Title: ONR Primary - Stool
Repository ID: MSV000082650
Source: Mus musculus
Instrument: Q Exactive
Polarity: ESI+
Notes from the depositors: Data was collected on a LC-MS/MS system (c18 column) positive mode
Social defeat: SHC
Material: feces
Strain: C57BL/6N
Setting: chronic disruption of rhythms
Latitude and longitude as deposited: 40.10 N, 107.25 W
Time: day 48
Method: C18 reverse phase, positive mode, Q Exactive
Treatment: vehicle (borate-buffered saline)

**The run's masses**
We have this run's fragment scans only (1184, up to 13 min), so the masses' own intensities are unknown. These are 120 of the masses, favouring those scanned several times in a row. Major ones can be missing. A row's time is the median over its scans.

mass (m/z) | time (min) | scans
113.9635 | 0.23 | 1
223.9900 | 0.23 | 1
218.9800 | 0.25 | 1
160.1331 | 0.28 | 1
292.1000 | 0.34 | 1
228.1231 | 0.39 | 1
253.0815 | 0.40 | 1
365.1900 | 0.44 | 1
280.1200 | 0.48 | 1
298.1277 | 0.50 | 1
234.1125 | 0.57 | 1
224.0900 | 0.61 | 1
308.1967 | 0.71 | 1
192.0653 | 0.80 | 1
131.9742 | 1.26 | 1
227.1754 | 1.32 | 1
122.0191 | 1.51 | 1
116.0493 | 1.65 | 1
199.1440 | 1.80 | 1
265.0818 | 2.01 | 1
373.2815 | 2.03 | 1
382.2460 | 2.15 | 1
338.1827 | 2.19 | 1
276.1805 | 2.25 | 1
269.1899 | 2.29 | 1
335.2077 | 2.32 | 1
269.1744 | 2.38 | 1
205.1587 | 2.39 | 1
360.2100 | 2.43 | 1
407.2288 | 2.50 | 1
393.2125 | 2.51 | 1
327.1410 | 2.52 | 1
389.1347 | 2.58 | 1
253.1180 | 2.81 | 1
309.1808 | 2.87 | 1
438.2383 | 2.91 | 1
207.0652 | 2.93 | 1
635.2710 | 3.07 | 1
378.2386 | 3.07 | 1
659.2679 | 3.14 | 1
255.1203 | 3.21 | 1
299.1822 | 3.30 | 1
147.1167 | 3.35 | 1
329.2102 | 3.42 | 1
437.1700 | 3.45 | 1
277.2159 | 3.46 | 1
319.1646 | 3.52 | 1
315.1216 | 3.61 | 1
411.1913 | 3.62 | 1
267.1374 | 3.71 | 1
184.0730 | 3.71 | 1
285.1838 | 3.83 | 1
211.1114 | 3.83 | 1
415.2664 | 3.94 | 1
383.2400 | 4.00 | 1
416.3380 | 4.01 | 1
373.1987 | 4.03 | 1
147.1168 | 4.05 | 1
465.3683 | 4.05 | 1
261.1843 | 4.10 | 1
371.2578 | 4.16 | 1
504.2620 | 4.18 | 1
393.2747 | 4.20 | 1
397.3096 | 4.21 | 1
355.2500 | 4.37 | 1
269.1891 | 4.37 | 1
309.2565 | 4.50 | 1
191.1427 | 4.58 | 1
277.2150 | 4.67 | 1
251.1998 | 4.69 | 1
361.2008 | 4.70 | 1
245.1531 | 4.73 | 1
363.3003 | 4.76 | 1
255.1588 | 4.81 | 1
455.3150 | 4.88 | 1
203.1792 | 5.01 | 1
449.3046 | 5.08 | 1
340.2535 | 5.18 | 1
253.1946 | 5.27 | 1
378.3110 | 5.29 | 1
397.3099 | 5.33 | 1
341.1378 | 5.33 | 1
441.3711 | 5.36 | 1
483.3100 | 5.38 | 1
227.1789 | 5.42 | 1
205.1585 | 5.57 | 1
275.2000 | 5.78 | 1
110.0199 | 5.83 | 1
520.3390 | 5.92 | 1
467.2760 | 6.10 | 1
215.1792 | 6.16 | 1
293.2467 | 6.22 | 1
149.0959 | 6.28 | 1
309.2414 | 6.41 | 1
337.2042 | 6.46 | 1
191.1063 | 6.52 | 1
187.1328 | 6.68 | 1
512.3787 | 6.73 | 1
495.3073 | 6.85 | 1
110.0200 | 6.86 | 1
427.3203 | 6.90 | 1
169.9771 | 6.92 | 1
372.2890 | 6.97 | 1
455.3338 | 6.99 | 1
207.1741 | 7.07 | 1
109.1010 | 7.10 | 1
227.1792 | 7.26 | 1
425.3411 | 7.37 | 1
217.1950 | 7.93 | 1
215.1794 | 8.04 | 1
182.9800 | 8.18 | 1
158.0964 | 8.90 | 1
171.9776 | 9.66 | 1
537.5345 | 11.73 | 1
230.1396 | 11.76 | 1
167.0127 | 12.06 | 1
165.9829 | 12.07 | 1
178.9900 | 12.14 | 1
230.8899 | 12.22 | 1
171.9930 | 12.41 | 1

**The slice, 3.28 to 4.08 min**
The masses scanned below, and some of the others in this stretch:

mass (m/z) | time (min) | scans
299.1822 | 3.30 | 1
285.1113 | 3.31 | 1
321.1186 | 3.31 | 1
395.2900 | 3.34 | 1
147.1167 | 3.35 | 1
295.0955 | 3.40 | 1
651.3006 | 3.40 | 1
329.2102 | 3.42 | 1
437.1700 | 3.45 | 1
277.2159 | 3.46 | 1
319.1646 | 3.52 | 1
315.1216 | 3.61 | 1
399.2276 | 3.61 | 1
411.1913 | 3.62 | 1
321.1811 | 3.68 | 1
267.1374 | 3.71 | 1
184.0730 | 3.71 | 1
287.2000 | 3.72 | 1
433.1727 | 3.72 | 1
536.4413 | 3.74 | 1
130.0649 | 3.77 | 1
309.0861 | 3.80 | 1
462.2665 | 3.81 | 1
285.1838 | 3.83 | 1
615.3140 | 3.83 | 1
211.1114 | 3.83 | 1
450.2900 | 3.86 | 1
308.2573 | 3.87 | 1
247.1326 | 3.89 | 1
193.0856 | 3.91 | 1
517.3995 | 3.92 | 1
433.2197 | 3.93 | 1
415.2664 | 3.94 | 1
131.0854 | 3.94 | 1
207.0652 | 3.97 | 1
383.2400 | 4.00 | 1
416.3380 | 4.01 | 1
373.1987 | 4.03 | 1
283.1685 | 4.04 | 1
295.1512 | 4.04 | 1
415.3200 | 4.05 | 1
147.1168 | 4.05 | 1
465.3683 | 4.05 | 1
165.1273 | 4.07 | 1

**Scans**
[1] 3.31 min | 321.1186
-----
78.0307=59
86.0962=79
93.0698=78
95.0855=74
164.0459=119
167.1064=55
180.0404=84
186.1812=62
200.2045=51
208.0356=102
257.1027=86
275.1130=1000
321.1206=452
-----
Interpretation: Likely formula C14H16N4O5 ([M+H]+, ion C14H17N4O5+). Likely class: Carboxylic acids and derivatives.
Fragment ions: m/z 86.0962 C5H12N+; m/z 93.0698 C7H9+; m/z 95.0855 C7H11+; m/z 164.0459 C7H6N3O2+; m/z 167.1064 C10H15O2+; m/z 180.0404 C7H6N3O3+; m/z 208.0356 C8H6N3O4+; m/z 257.1027 C13H13N4O2+ (loss of CH2O2 + H2O); m/z 275.1130 C13H15N4O3+ (loss of CH2O2); m/z 321.1206 precursor

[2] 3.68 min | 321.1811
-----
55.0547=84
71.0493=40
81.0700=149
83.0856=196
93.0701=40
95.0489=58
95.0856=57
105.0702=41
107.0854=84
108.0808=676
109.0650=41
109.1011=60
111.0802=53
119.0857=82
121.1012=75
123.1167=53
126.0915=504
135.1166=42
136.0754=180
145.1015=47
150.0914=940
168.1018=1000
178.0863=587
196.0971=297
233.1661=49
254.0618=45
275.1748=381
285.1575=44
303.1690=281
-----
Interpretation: Likely formula C17H24N2O4 ([M+H]+, ion C17H25N2O4+). This scan alone may not settle the call.
Fragment ions: m/z 55.0547 C4H7+; m/z 71.0493 C4H7O+; m/z 81.0700 C6H9+; m/z 83.0856 C6H11+; m/z 93.0701 C7H9+; m/z 95.0489 C6H7O+; m/z 95.0856 C7H11+; m/z 105.0702 C8H9+; m/z 107.0854 C8H11+; m/z 108.0808 C7H10N+; m/z 109.0650 C7H9O+; m/z 109.1011 C8H13+; m/z 111.0802 C7H11O+; m/z 119.0857 C9H11+; m/z 121.1012 C9H13+; m/z 123.1167 C9H15+; m/z 126.0915 C7H12NO+; m/z 135.1166 C10H15+; m/z 136.0754 C8H10NO+; m/z 145.1015 C11H13+; m/z 150.0914 C9H12NO+; m/z 168.1018 C9H14NO2+; m/z 178.0863 C10H12NO2+; m/z 196.0971 C10H14NO3+; m/z 275.1748 C16H23N2O2+ (loss of CH2O2); m/z 303.1690 C17H23N2O3+ (loss of H2O)

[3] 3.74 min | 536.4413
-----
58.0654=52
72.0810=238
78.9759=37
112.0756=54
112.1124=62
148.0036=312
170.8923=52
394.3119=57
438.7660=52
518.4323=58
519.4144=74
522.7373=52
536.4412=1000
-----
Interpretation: Tentative composition C31H58N3O4+.
Fragment ions: m/z 58.0654 C3H8N+; m/z 72.0810 C4H10N+; m/z 112.0756 C6H10NO+; m/z 112.1124 C7H14N+; m/z 518.4323 C31H56N3O3+ (loss of H2O); m/z 519.4144 C31H55N2O4+ (loss of NH3); m/z 536.4412 precursor

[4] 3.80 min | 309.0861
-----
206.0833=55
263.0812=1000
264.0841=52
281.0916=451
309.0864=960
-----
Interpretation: [M+H]+ of C17H12N2O4, probably Flazin, O=C(O)c1cc2c([nH]c3ccccc32)c(-c2ccc(CO)o2)n1.
Possible structures for C17H12N2O4 [M+H]+ (probability): Flazin, O=C(O)c1cc2c([nH]c3ccccc32)c(-c2ccc(CO)o2)n1 (0.76); other (0.24)
Fragment ions: m/z 263.0812 C16H11N2O2+ (loss of CH2O2); m/z 281.0916 C16H13N2O3+ (loss of CO); m/z 309.0864 precursor

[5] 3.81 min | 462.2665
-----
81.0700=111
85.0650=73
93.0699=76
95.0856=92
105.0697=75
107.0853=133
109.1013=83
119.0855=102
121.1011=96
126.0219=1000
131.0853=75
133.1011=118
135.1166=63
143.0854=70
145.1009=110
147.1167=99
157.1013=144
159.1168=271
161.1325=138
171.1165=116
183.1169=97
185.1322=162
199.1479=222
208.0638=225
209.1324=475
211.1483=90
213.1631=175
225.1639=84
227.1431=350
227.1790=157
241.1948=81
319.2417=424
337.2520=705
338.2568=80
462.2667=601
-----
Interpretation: Tentative composition C26H40NO4S+.
Fragment ions: m/z 81.0700 C6H9+; m/z 85.0650 C5H9O+; m/z 93.0699 C7H9+; m/z 95.0856 C7H11+; m/z 105.0697 C8H9+; m/z 107.0853 C8H11+; m/z 109.1013 C8H13+; m/z 119.0855 C9H11+; m/z 121.1011 C9H13+; m/z 126.0219 C2H8NO3S+; m/z 131.0853 C10H11+; m/z 133.1011 C10H13+; m/z 135.1166 C10H15+; m/z 143.0854 C11H11+; m/z 145.1009 C11H13+; m/z 147.1167 C11H15+; m/z 157.1013 C12H13+; m/z 159.1168 C12H15+; m/z 161.1325 C12H17+; m/z 171.1165 C13H15+; m/z 183.1169 C14H15+; m/z 185.1322 C14H17+; m/z 199.1479 C15H19+; m/z 208.0638 C7H14NO4S+; m/z 209.1324 C16H17+; m/z 211.1483 C16H19+; m/z 213.1631 C16H21+; m/z 225.1639 C17H21+; m/z 227.1431 C16H19O+; m/z 227.1790 C17H23+; m/z 241.1948 C18H25+; m/z 319.2417 C24H31+; m/z 337.2520 C24H33O+; m/z 462.2667 precursor

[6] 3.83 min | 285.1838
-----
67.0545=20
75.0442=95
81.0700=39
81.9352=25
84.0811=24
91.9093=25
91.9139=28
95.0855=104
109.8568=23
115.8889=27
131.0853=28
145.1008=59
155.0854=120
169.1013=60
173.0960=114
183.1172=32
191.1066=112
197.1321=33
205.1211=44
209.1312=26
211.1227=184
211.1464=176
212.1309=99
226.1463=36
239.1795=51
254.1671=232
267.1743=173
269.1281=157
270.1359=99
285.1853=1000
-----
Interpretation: Likely calcium adduct ion: CaC13H29N2O2+.

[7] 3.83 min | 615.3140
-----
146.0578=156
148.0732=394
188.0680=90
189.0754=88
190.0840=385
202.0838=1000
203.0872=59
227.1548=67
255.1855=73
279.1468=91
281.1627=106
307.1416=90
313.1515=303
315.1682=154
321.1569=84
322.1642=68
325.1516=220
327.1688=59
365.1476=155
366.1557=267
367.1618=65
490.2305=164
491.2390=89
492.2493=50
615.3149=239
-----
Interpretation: [M+Na]+ of C33H44N4O6; best candidate, uncertain: Urobilinogen, CCC1=C(C)C(Cc2[nH]c(Cc3[nH]c(CC4NC(=O)C(C)=C4CC)c(C)c3CCC(=O)O)c(CCC(=O)O)c2C)NC1=O.
Possible structures for C33H44N4O6 [M+Na]+ (probability): Urobilinogen, CCC1=C(C)C(Cc2[nH]c(Cc3[nH]c(CC4NC(=O)C(C)=C4CC)c(C)c3CCC(=O)O)c(CCC(=O)O)c2C)NC1=O (0.64); CCC1=C(C)C(Cc2[nH]c(Cc3[nH]c(CC4NC(=O)C(CC)=C4C)c(C)c3CCC(=O)O)c(CCC(=O)O)c2C)NC1=O (0.04); other (0.32)
Fragment ions: m/z 146.0578 C7H9NNaO+; m/z 148.0732 C7H11NNaO+; m/z 188.0680 C9H11NNaO2+; m/z 190.0840 C9H13NNaO2+; m/z 202.0838 C10H13NNaO2+; m/z 227.1548 C15H19N2+; m/z 255.1855 C17H23N2+; m/z 279.1468 C16H20N2NaO+; m/z 281.1627 C16H22N2NaO+; m/z 307.1416 C17H20N2NaO2+; m/z 315.1682 C16H24N2NaO3+; m/z 322.1642 C17H24NO5+; m/z 365.1476 C19H22N2NaO4+; m/z 490.2305 C26H33N3NaO5+; m/z 615.3149 precursor

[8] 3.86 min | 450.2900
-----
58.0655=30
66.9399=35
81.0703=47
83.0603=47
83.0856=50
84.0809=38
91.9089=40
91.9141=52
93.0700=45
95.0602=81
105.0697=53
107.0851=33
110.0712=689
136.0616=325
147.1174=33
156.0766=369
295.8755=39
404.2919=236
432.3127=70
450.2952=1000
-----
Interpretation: Fragments with one fitting formula: 156.0766 C6H10N3O2+, 136.0616 C5H6N5+, 110.0712 C5H8N3+, 105.0697 C8H9+, 95.0602 C5H7N2+, 93.0700 C7H9+, 84.0809 C5H10N+, 83.0856 C6H11+, 83.0603 C4H7N2+, 81.0703 C6H9+. Commonly read as 136.0616 (protonated adenine), 110.0712 (histidine immonium), though other structures fit.

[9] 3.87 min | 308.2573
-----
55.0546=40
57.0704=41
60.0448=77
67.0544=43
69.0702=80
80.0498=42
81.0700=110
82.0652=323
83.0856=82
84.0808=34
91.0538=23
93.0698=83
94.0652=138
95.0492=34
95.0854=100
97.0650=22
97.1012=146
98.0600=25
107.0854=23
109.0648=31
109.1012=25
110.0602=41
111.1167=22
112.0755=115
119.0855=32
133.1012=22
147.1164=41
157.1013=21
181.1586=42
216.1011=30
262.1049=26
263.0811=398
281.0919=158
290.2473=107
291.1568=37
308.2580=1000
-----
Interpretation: Tentative composition C19H34NO2+. This scan alone may not settle the call.
Possible structures for C19H33NO2 [M+H]+ (probability): CCC=C(C)C(O)CC(C)C=C1CN2CCCC2C(C)(O)C1 (0.13); 3-methyl-4-tridecyl-1H-pyrrole-2-carboxylic acid, CCCCCCCCCCCCCc1c[nH]c(C(=O)O)c1C (0.07); COC(C(C)C(C)C(O)C1=CCC(C)C=C1)C1CCCN1C (0.06); other (0.74)
Fragment ions: m/z 55.0546 C4H7+; m/z 57.0704 C4H9+; m/z 60.0448 C2H6NO+; m/z 67.0544 C5H7+; m/z 69.0702 C5H9+; m/z 80.0498 C5H6N+; m/z 81.0700 C6H9+; m/z 82.0652 C5H8N+; m/z 83.0856 C6H11+; m/z 84.0808 C5H10N+; m/z 91.0538 C7H7+; m/z 93.0698 C7H9+; m/z 94.0652 C6H8N+; m/z 95.0492 C6H7O+; m/z 95.0854 C7H11+; m/z 97.0650 C6H9O+; m/z 97.1012 C7H13+; m/z 98.0600 C5H8NO+; m/z 107.0854 C8H11+; m/z 109.0648 C7H9O+; m/z 109.1012 C8H13+; m/z 110.0602 C6H8NO+; m/z 111.1167 C8H15+; m/z 112.0755 C6H10NO+; m/z 119.0855 C9H11+; m/z 133.1012 C10H13+; m/z 147.1164 C11H15+; m/z 157.1013 C12H13+; m/z 181.1586 C12H21O+; m/z 290.2473 C19H32NO+ (loss of H2O); m/z 308.2580 precursor

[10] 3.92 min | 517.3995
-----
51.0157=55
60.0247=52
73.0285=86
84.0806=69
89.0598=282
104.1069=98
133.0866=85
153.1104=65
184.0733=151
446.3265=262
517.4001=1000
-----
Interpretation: Fragments with one fitting formula: 133.0866 C6H13O3+, 104.1069 C5H14NO+, 89.0598 C4H9O2+, 84.0806 C5H10N+, 73.0285 C3H5O2+. Commonly read as 133.0866 (polyethylene glycol unit), 104.1069 (choline), 89.0598 (polyethylene glycol unit), though other structures fit.

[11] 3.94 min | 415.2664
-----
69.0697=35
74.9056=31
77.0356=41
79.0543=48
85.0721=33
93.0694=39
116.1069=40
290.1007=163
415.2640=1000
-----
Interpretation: Fragments with one fitting formula: 116.1069 C6H14NO+, 93.0694 C7H9+, 79.0543 C6H7+, 69.0697 C5H9+.

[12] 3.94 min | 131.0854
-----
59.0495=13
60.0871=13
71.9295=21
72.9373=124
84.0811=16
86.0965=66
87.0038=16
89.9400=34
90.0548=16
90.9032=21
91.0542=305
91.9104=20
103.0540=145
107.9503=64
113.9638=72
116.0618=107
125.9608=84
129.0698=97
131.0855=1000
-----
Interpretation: Losses from the precursor: C2H4 to 103.0540. Fragments with one fitting formula: 129.0698 C10H9+, 103.0540 C8H7+, 91.0542 C7H7+. Commonly read as 91.0542 (benzyl or tropylium), though other structures fit.

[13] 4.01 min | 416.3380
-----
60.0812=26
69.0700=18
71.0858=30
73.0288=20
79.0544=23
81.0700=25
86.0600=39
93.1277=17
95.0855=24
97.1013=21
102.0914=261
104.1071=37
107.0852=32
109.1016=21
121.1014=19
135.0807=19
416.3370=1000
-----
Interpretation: Tentative composition C23H46NO5+.
Fragment ions: m/z 60.0812 C3H10N+; m/z 69.0700 C5H9+; m/z 71.0858 C5H11+; m/z 73.0288 C3H5O2+; m/z 79.0544 C6H7+; m/z 81.0700 C6H9+; m/z 86.0600 C4H8NO+; m/z 95.0855 C7H11+; m/z 97.1013 C7H13+; m/z 102.0914 C5H12NO+; m/z 104.1071 C5H14NO+; m/z 107.0852 C8H11+; m/z 109.1016 C8H13+; m/z 121.1014 C9H13+; m/z 135.0807 C9H11O+; m/z 416.3370 precursor

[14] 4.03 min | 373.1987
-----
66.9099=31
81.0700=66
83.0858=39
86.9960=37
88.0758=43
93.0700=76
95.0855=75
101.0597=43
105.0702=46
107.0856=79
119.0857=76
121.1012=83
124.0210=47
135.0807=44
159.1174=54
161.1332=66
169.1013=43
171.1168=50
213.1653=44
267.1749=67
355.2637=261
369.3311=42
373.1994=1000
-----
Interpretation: Tentative composition C20H30NaO5+.
Fragment ions: m/z 81.0700 C6H9+; m/z 83.0858 C6H11+; m/z 93.0700 C7H9+; m/z 95.0855 C7H11+; m/z 101.0597 C5H9O2+; m/z 105.0702 C8H9+; m/z 107.0856 C8H11+; m/z 119.0857 C9H11+; m/z 121.1012 C9H13+; m/z 135.0807 C9H11O+; m/z 159.1174 C12H15+; m/z 161.1332 C12H17+; m/z 169.1013 C13H13+; m/z 171.1168 C13H15+; m/z 267.1749 C19H23O+; m/z 373.1994 precursor

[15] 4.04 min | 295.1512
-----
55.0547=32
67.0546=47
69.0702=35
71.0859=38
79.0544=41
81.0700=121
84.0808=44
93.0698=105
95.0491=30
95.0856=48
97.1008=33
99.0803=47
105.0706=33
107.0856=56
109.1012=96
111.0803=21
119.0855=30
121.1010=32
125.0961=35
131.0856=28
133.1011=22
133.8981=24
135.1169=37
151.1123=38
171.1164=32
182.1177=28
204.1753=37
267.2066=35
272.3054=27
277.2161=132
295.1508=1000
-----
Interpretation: Fragments with one fitting formula: 171.1164 C13H15+, 151.1123 C10H15O+, 135.1169 C10H15+, 133.1011 C10H13+, 131.0856 C10H11+, 125.0961 C8H13O+, 121.1010 C9H13+, 119.0855 C9H11+, 111.0803 C7H11O+, 109.1012 C8H13+, 107.0856 C8H11+, 99.0803 C6H11O+, 97.1008 C7H13+, 95.0856 C7H11+, 95.0491 C6H7O+, 93.0698 C7H9+, 84.0808 C5H10N+, 81.0700 C6H9+, 79.0544 C6H7+, 71.0859 C5H11+, 69.0702 C5H9+, 67.0546 C5H7+, 55.0547 C4H7+. Commonly read as 84.0808 (lysine or pipecolate immonium), though other structures fit.

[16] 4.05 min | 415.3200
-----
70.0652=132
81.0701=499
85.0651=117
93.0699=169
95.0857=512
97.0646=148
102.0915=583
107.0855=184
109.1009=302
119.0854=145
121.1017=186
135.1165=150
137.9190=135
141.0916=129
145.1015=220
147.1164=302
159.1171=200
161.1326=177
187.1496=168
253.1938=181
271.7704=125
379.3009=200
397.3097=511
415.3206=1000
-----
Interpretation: Losses from the precursor: H2O to 397.3097. Fragments with one fitting formula: 161.1326 C12H17+, 159.1171 C12H15+, 147.1164 C11H15+, 145.1015 C11H13+, 141.0916 C8H13O2+, 135.1165 C10H15+, 121.1017 C9H13+, 119.0854 C9H11+, 109.1009 C8H13+, 107.0855 C8H11+, 102.0915 C5H12NO+, 97.0646 C6H9O+, 95.0857 C7H11+, 93.0699 C7H9+, 85.0651 C5H9O+, 81.0701 C6H9+, 70.0652 C4H8N+. Commonly read as 70.0652 (proline immonium), though other structures fit.

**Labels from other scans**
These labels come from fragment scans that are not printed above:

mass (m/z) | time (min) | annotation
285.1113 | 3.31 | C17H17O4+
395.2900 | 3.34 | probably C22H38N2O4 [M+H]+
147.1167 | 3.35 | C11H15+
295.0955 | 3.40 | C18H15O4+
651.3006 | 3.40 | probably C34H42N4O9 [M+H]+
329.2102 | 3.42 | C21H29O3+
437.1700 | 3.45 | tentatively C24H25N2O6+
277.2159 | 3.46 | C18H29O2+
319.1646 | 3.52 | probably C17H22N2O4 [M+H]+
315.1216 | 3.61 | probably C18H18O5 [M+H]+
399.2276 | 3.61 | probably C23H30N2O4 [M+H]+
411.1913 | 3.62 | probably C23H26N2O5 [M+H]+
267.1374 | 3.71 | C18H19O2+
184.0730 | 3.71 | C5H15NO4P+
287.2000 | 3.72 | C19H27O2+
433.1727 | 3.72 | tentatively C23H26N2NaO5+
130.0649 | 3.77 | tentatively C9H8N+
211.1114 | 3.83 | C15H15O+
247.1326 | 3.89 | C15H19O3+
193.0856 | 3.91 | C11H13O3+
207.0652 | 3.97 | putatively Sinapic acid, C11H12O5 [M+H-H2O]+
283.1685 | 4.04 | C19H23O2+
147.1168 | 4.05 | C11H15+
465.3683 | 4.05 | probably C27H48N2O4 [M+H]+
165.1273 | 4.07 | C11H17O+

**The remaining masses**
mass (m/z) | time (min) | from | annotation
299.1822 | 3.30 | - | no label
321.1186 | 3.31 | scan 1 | probably C14H16N4O5 [M+H]+
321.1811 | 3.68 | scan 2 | probably C17H24N2O4 [M+H]+
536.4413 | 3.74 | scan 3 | tentatively C31H58N3O4+
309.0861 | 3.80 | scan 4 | likely Flazin, C17H12N2O4 [M+H]+
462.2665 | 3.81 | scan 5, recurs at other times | tentatively C26H40NO4S+ (perhaps background, or a peak's tail)
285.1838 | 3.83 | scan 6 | probably a calcium adduct ion
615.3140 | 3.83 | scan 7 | tentatively Urobilinogen, C33H44N4O6 [M+Na]+
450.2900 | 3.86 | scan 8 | no label
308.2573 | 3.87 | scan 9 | tentatively C19H34NO2+
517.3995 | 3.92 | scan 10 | no label
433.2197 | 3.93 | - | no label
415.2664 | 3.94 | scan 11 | no label
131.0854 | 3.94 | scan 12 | no label
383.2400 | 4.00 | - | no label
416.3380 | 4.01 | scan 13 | tentatively C23H46NO5+
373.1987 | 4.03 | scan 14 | tentatively C20H30NaO5+
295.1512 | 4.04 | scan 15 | no label
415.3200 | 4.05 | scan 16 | no label